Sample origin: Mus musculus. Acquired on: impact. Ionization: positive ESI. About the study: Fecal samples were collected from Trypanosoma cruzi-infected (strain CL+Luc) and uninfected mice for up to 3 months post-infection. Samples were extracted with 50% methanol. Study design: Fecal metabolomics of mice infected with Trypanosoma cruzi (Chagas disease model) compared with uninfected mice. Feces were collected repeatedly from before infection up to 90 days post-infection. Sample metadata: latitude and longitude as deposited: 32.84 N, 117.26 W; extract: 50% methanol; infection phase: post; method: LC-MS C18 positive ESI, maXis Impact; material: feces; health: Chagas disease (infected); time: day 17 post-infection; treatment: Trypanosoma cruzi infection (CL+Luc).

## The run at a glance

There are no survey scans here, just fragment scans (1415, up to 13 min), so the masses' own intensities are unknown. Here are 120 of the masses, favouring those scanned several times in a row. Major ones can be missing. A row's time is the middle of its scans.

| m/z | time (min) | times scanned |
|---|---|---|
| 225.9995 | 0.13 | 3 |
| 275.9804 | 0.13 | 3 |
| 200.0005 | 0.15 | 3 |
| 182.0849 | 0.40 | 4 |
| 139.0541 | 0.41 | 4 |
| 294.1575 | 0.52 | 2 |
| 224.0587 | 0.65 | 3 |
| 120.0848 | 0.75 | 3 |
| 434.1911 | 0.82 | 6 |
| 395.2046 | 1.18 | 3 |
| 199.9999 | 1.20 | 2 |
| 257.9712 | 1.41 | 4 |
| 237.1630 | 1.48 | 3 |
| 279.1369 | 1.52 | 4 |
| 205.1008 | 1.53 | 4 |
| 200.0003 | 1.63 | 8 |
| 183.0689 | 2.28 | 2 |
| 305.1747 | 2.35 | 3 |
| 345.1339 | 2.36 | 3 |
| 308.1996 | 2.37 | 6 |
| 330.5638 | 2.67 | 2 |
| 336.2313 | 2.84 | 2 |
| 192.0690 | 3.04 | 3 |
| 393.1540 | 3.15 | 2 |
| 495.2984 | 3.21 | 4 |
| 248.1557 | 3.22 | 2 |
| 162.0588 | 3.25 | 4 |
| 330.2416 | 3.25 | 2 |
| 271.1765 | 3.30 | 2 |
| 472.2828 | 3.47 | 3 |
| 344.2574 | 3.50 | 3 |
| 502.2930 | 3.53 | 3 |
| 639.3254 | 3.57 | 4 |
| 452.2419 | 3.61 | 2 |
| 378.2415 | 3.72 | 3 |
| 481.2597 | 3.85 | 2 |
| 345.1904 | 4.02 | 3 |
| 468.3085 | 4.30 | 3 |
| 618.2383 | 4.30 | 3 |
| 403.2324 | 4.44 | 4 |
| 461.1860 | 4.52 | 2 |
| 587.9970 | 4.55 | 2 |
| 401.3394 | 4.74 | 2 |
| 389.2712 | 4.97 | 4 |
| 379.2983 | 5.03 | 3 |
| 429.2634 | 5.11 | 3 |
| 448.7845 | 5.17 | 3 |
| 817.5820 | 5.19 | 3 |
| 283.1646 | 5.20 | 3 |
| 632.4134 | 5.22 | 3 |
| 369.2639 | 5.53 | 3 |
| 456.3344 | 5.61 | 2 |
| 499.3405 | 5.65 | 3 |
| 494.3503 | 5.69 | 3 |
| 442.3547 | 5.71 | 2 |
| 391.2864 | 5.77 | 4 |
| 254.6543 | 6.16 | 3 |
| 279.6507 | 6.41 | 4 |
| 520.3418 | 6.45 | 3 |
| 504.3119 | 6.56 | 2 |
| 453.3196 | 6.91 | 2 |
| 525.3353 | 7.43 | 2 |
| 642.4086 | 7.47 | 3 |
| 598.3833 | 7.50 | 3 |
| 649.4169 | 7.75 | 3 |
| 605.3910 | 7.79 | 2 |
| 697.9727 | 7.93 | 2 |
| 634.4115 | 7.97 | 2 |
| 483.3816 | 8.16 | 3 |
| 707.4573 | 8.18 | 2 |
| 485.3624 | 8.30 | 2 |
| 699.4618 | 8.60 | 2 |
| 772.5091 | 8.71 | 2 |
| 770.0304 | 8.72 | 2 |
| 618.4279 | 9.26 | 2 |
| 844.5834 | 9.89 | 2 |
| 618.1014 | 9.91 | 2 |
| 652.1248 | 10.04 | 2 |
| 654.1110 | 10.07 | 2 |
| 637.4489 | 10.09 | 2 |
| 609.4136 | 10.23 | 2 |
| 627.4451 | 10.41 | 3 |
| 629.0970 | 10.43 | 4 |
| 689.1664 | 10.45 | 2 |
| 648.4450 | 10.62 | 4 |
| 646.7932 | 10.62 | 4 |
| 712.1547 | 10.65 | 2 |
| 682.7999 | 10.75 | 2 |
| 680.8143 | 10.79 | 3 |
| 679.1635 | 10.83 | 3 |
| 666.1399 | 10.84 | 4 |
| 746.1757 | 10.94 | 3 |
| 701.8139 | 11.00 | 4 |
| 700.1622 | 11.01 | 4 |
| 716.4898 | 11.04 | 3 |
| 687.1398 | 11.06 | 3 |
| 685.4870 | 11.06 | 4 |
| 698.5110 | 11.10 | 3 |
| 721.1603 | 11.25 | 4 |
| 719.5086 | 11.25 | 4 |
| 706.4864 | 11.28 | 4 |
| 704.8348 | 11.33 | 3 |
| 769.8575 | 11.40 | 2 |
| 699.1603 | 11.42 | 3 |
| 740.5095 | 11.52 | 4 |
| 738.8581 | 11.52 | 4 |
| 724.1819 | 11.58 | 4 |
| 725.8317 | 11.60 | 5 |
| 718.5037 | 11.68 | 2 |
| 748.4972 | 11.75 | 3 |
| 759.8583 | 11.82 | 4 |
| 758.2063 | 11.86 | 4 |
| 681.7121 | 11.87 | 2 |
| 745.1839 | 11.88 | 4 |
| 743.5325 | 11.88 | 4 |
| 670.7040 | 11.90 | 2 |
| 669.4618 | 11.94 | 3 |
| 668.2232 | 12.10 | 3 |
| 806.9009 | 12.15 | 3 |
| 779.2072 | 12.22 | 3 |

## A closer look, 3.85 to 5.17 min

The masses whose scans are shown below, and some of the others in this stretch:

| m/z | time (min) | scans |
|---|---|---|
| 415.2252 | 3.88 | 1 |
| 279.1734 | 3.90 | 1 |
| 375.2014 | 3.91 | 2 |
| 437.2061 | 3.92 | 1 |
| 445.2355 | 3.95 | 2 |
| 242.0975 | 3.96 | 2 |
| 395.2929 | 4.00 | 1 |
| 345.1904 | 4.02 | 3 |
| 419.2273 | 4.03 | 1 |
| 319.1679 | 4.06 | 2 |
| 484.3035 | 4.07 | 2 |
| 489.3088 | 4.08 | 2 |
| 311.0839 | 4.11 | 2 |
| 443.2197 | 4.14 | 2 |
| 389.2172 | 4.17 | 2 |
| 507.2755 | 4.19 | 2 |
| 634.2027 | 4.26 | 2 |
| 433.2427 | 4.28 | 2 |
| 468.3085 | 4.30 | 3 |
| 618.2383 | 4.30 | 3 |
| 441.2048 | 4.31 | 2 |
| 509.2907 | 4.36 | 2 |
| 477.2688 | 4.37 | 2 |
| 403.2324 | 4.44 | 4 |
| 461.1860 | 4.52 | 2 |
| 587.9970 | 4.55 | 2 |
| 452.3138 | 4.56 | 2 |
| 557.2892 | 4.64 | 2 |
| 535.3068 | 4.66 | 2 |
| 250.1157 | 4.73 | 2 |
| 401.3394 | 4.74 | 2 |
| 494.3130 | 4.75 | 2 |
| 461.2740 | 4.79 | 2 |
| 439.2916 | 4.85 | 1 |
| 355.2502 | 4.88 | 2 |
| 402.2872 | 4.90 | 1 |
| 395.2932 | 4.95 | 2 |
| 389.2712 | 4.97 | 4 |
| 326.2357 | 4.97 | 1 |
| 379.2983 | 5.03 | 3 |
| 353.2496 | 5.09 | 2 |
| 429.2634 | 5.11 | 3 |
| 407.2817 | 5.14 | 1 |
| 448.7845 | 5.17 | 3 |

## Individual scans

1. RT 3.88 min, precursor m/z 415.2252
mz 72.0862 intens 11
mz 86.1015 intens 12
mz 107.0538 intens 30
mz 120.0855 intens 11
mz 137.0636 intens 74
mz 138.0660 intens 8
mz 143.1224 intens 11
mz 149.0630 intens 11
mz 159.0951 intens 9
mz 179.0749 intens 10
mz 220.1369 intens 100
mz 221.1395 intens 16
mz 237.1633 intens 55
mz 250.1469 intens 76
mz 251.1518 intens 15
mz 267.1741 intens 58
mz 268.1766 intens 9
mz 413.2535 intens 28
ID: Composition C23H31N2O5+; not identified further. A better scan would help confirm this. Much of the strong signal is not assigned to this ion.

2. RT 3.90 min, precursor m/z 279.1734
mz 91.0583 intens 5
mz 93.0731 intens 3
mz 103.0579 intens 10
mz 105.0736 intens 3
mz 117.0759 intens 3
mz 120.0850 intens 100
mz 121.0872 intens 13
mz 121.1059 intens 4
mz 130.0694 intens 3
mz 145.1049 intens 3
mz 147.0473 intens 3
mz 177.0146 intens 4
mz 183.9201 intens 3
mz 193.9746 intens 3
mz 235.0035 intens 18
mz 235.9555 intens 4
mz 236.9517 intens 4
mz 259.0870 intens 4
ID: Composition C15H23N2O3+; not identified further. A better scan would help confirm this. Much of the strong signal is not assigned to this ion.

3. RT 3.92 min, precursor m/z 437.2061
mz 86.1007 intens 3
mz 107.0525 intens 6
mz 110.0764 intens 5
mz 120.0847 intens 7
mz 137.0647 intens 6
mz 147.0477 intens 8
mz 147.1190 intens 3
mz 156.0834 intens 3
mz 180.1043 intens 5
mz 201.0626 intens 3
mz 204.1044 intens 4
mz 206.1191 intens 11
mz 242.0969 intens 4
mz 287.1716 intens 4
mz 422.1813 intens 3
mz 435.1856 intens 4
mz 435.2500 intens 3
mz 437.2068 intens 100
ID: Tentative composition C23H30N2NaO5+. This ion alone may not settle the call.

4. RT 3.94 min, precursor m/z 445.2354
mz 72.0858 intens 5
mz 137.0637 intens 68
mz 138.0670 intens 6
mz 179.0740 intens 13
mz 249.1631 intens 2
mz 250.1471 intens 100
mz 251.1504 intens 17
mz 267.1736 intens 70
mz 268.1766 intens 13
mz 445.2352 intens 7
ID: [M+H]+ of C24H32N2O6; best candidate, uncertain: JBIR-94, COc1cc(CCC(=O)NCCCCNC(=O)CCc2ccc(O)c(OC)c2)ccc1O. Class: Phenols.
Candidates for C24H32N2O6 [M+H]+, with the chance of each: JBIR-94, COc1cc(CCC(=O)NCCCCNC(=O)CCc2ccc(O)c(OC)c2)ccc1O: 69% | something else: 31%

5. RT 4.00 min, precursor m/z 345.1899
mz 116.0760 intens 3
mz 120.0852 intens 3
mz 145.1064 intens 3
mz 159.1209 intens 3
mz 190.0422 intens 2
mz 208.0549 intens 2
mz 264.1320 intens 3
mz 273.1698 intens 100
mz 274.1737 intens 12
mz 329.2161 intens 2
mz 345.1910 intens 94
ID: Tentative composition C21H29O2S+. A better scan would help confirm this.
Candidates for C21H28O2S [M+H]+, with the chance of each: CC(=O)C1CCC2C3CC4SCC5(CCC(=O)C=C45)C3CCC12C: 25% | CC(=O)C1CCC2C3CC4=C5CC(=O)CCC5(CS4)C3CCC12C: 5% | something else: 70%

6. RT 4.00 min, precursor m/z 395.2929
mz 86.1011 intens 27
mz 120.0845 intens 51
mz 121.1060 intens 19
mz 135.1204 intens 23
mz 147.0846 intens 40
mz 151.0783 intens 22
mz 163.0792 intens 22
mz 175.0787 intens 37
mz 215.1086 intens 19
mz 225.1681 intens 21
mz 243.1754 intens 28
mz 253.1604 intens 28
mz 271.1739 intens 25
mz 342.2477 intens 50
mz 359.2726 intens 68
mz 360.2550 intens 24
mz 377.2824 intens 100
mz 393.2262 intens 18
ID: Losses from the precursor: H2O to 377.2824, H2O + NH3 to 360.2550, 2 H2O to 359.2726. Assigned ions: 377.2824 C22H37N2O3+, 360.2550 C22H34NO3+, 359.2726 C22H35N2O2+. Ion C22H39N2O4+, likely [M+H]+ of C22H38N2O4; structure open. Much of the strong signal is not assigned to this ion.

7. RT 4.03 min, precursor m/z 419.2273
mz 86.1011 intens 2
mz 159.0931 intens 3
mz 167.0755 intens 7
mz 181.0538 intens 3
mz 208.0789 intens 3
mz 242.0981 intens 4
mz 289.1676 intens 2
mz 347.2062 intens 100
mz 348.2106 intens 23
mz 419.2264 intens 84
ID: Ion C18H36NaO9+, likely [M+Na]+ of C18H36O9; structure open.
Candidates for C18H36O9 [M+Na]+, with the chance of each: CCCOCCOCCOCCOCCOCCOCCOCCC(=O)O: 6% | O=C(O)CCOCCCOCCCOCCCOCCCOCC(O)CO (in silico): 4% | CC(C)OCCOCCOCCOCCOCCOCCOCCC(=O)O: 4% | COCCOCCOCCOCCOCCCOCCCOCCC(=O)O (in silico): 3% | something else: 83%

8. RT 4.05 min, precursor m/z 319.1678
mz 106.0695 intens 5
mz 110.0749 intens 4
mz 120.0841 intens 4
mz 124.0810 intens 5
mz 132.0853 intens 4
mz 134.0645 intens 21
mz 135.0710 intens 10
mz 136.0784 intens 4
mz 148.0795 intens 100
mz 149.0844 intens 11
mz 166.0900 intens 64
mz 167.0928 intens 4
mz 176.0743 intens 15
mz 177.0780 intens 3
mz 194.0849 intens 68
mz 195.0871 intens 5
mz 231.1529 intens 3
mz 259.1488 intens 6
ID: Tentative composition C17H23N2O4+. A better scan would help confirm this. Much of the strong signal is not assigned to this ion.

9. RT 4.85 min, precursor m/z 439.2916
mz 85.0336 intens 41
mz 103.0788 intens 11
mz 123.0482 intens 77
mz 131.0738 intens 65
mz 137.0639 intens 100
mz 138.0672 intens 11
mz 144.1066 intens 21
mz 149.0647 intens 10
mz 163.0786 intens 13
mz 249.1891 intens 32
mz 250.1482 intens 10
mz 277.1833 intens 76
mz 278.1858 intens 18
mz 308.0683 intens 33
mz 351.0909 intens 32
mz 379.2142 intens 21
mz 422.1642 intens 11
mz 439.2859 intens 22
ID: Tentative composition C21H43O9+. This ion alone may not settle the call. Much of the strong signal is not assigned to this ion.

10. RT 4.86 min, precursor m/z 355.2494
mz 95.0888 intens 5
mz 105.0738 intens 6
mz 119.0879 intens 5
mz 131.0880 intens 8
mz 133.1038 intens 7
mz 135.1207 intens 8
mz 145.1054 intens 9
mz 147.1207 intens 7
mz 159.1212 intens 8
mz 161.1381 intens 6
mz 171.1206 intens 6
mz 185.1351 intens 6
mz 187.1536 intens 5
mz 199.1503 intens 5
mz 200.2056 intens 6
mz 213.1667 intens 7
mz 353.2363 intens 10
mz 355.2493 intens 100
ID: Tentative composition C20H35O5+.

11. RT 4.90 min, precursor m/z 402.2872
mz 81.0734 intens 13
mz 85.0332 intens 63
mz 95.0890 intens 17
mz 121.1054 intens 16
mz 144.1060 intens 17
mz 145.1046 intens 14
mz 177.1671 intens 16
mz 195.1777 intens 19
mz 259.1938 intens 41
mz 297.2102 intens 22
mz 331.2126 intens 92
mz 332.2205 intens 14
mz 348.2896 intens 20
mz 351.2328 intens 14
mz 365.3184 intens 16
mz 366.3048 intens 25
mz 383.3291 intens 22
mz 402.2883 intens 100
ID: Tentatively the lipid CAR 14:1;O2 (C21H39NO6, [M+H]+). Much of the strong signal is not assigned to this ion.

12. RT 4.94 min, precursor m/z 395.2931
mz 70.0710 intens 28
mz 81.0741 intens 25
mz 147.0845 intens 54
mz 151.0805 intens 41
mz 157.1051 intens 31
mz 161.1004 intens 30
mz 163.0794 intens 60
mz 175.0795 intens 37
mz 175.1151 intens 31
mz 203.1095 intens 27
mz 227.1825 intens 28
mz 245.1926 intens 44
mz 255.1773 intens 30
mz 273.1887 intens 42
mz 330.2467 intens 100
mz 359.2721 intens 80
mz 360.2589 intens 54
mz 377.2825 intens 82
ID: Losses from the precursor: H2O to 377.2825, 2 H2O to 359.2721. Composition C22H39N2O4+; not identified further. A better scan would help confirm this. Much of the strong signal is not assigned to this ion.

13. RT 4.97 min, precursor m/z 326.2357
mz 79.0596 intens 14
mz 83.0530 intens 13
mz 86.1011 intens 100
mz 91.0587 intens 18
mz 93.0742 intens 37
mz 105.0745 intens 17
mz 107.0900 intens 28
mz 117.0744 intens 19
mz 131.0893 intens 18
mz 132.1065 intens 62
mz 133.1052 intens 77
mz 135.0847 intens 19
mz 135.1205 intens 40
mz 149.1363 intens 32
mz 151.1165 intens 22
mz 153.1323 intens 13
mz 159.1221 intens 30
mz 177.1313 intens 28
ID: Tentative composition C18H32NO4+. The call may need more than this one scan. Much of the strong signal is not assigned to this ion.

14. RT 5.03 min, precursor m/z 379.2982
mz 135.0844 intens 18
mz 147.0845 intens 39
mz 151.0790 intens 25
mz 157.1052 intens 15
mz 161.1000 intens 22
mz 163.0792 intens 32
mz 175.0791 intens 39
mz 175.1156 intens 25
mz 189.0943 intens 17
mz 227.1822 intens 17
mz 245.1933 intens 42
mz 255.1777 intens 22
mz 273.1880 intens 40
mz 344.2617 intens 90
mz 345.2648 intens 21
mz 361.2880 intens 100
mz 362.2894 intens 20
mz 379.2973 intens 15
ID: Losses from the precursor: H2O to 361.2880, H2O + NH3 to 344.2617. Tentative composition C22H39N2O3+. A better scan would help confirm this. Much of the strong signal is not assigned to this ion.

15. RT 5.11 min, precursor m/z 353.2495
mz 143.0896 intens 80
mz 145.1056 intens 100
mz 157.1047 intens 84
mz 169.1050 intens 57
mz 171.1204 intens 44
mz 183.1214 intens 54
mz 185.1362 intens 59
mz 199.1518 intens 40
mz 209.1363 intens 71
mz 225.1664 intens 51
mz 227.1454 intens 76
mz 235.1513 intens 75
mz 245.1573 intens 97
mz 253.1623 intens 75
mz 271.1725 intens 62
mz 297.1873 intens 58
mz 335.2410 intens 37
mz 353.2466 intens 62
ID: Losses from the precursor: C4H8 to 297.1873. Tentative composition C24H33O2+. A better scan would help confirm this. Much of the strong signal is not assigned to this ion.

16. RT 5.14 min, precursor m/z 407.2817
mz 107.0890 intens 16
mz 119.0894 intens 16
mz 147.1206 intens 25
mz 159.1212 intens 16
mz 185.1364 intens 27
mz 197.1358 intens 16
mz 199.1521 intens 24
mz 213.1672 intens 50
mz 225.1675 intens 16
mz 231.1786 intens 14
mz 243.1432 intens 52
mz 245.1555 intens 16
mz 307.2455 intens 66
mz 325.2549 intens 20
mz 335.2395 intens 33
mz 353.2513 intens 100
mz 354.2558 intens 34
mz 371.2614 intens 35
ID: Losses from the precursor: 2 H2O to 371.2614, 3 H2O to 353.2513. Composition C24H39O5+; not identified further. A better scan would help confirm this.

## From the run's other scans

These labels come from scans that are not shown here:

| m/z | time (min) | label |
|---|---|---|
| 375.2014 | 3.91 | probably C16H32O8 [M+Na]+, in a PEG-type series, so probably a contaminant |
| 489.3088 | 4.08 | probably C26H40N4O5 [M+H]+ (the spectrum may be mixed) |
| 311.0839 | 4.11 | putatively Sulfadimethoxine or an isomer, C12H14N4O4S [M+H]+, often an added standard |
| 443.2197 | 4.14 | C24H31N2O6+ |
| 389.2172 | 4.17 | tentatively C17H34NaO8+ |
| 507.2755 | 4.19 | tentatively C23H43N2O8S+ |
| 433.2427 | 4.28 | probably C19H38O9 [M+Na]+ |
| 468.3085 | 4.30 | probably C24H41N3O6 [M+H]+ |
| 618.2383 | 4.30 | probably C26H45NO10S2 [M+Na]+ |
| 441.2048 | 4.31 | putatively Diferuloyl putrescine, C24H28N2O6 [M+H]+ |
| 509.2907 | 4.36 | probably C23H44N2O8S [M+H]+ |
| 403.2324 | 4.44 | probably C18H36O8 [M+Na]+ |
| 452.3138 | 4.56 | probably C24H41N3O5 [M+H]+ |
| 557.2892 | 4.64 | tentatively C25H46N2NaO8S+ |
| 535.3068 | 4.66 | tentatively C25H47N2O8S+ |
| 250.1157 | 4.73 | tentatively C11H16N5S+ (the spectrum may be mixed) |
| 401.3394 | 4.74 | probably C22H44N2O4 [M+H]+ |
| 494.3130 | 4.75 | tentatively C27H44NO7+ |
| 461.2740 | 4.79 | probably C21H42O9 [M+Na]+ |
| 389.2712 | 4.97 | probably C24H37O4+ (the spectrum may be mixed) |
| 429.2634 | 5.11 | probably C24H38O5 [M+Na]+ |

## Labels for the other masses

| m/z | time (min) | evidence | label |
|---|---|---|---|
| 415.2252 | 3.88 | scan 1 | probably C23H31N2O5+ (the spectrum may be mixed) |
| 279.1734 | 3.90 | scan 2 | probably C15H23N2O3+ (the spectrum may be mixed) |
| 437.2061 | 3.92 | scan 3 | tentatively C23H30N2NaO5+ |
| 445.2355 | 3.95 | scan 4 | tentatively JBIR-94, C24H32N2O6 [M+H]+ |
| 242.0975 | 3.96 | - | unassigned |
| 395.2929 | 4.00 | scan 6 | probably C22H38N2O4 [M+H]+ (the spectrum may be mixed) |
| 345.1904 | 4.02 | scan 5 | tentatively C21H29O2S+ |
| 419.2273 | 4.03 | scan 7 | probably C18H36O9 [M+Na]+, in a PEG-type series, so probably a contaminant |
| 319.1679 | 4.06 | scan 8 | tentatively C17H23N2O4+ (the spectrum may be mixed) |
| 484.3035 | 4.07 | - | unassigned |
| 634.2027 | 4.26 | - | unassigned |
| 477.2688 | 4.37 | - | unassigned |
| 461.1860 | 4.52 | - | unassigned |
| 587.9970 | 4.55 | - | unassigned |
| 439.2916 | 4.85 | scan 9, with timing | probably [M+H]+ of the molecule that gives 461.2740 (C21H42O9) |
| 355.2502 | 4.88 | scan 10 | tentatively C20H35O5+ |
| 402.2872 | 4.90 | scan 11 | tentatively CAR 14:1;O2, C21H39NO6 [M+H]+ (the spectrum may be mixed) |
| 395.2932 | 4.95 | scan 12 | probably C22H39N2O4+ (the spectrum may be mixed) |
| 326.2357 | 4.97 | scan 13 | tentatively C18H32NO4+ (the spectrum may be mixed) |
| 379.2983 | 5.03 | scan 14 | tentatively C22H39N2O3+ (the spectrum may be mixed) |
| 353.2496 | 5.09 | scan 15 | tentatively C24H33O2+ (the spectrum may be mixed) |
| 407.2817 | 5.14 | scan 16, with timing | probably [M+H]+ of the molecule that gives 429.2634 (C24H38O5) |
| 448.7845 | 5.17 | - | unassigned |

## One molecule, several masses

- At 4.79 min, 2 masses probably come from one molecule, C21H42O9: 461.2740 [M+Na]+ and 439.2916 [M+H]+.
- At 5.11 min, 2 masses probably come from one molecule, C24H38O5: 429.2634 [M+Na]+ and 407.2817 [M+H]+.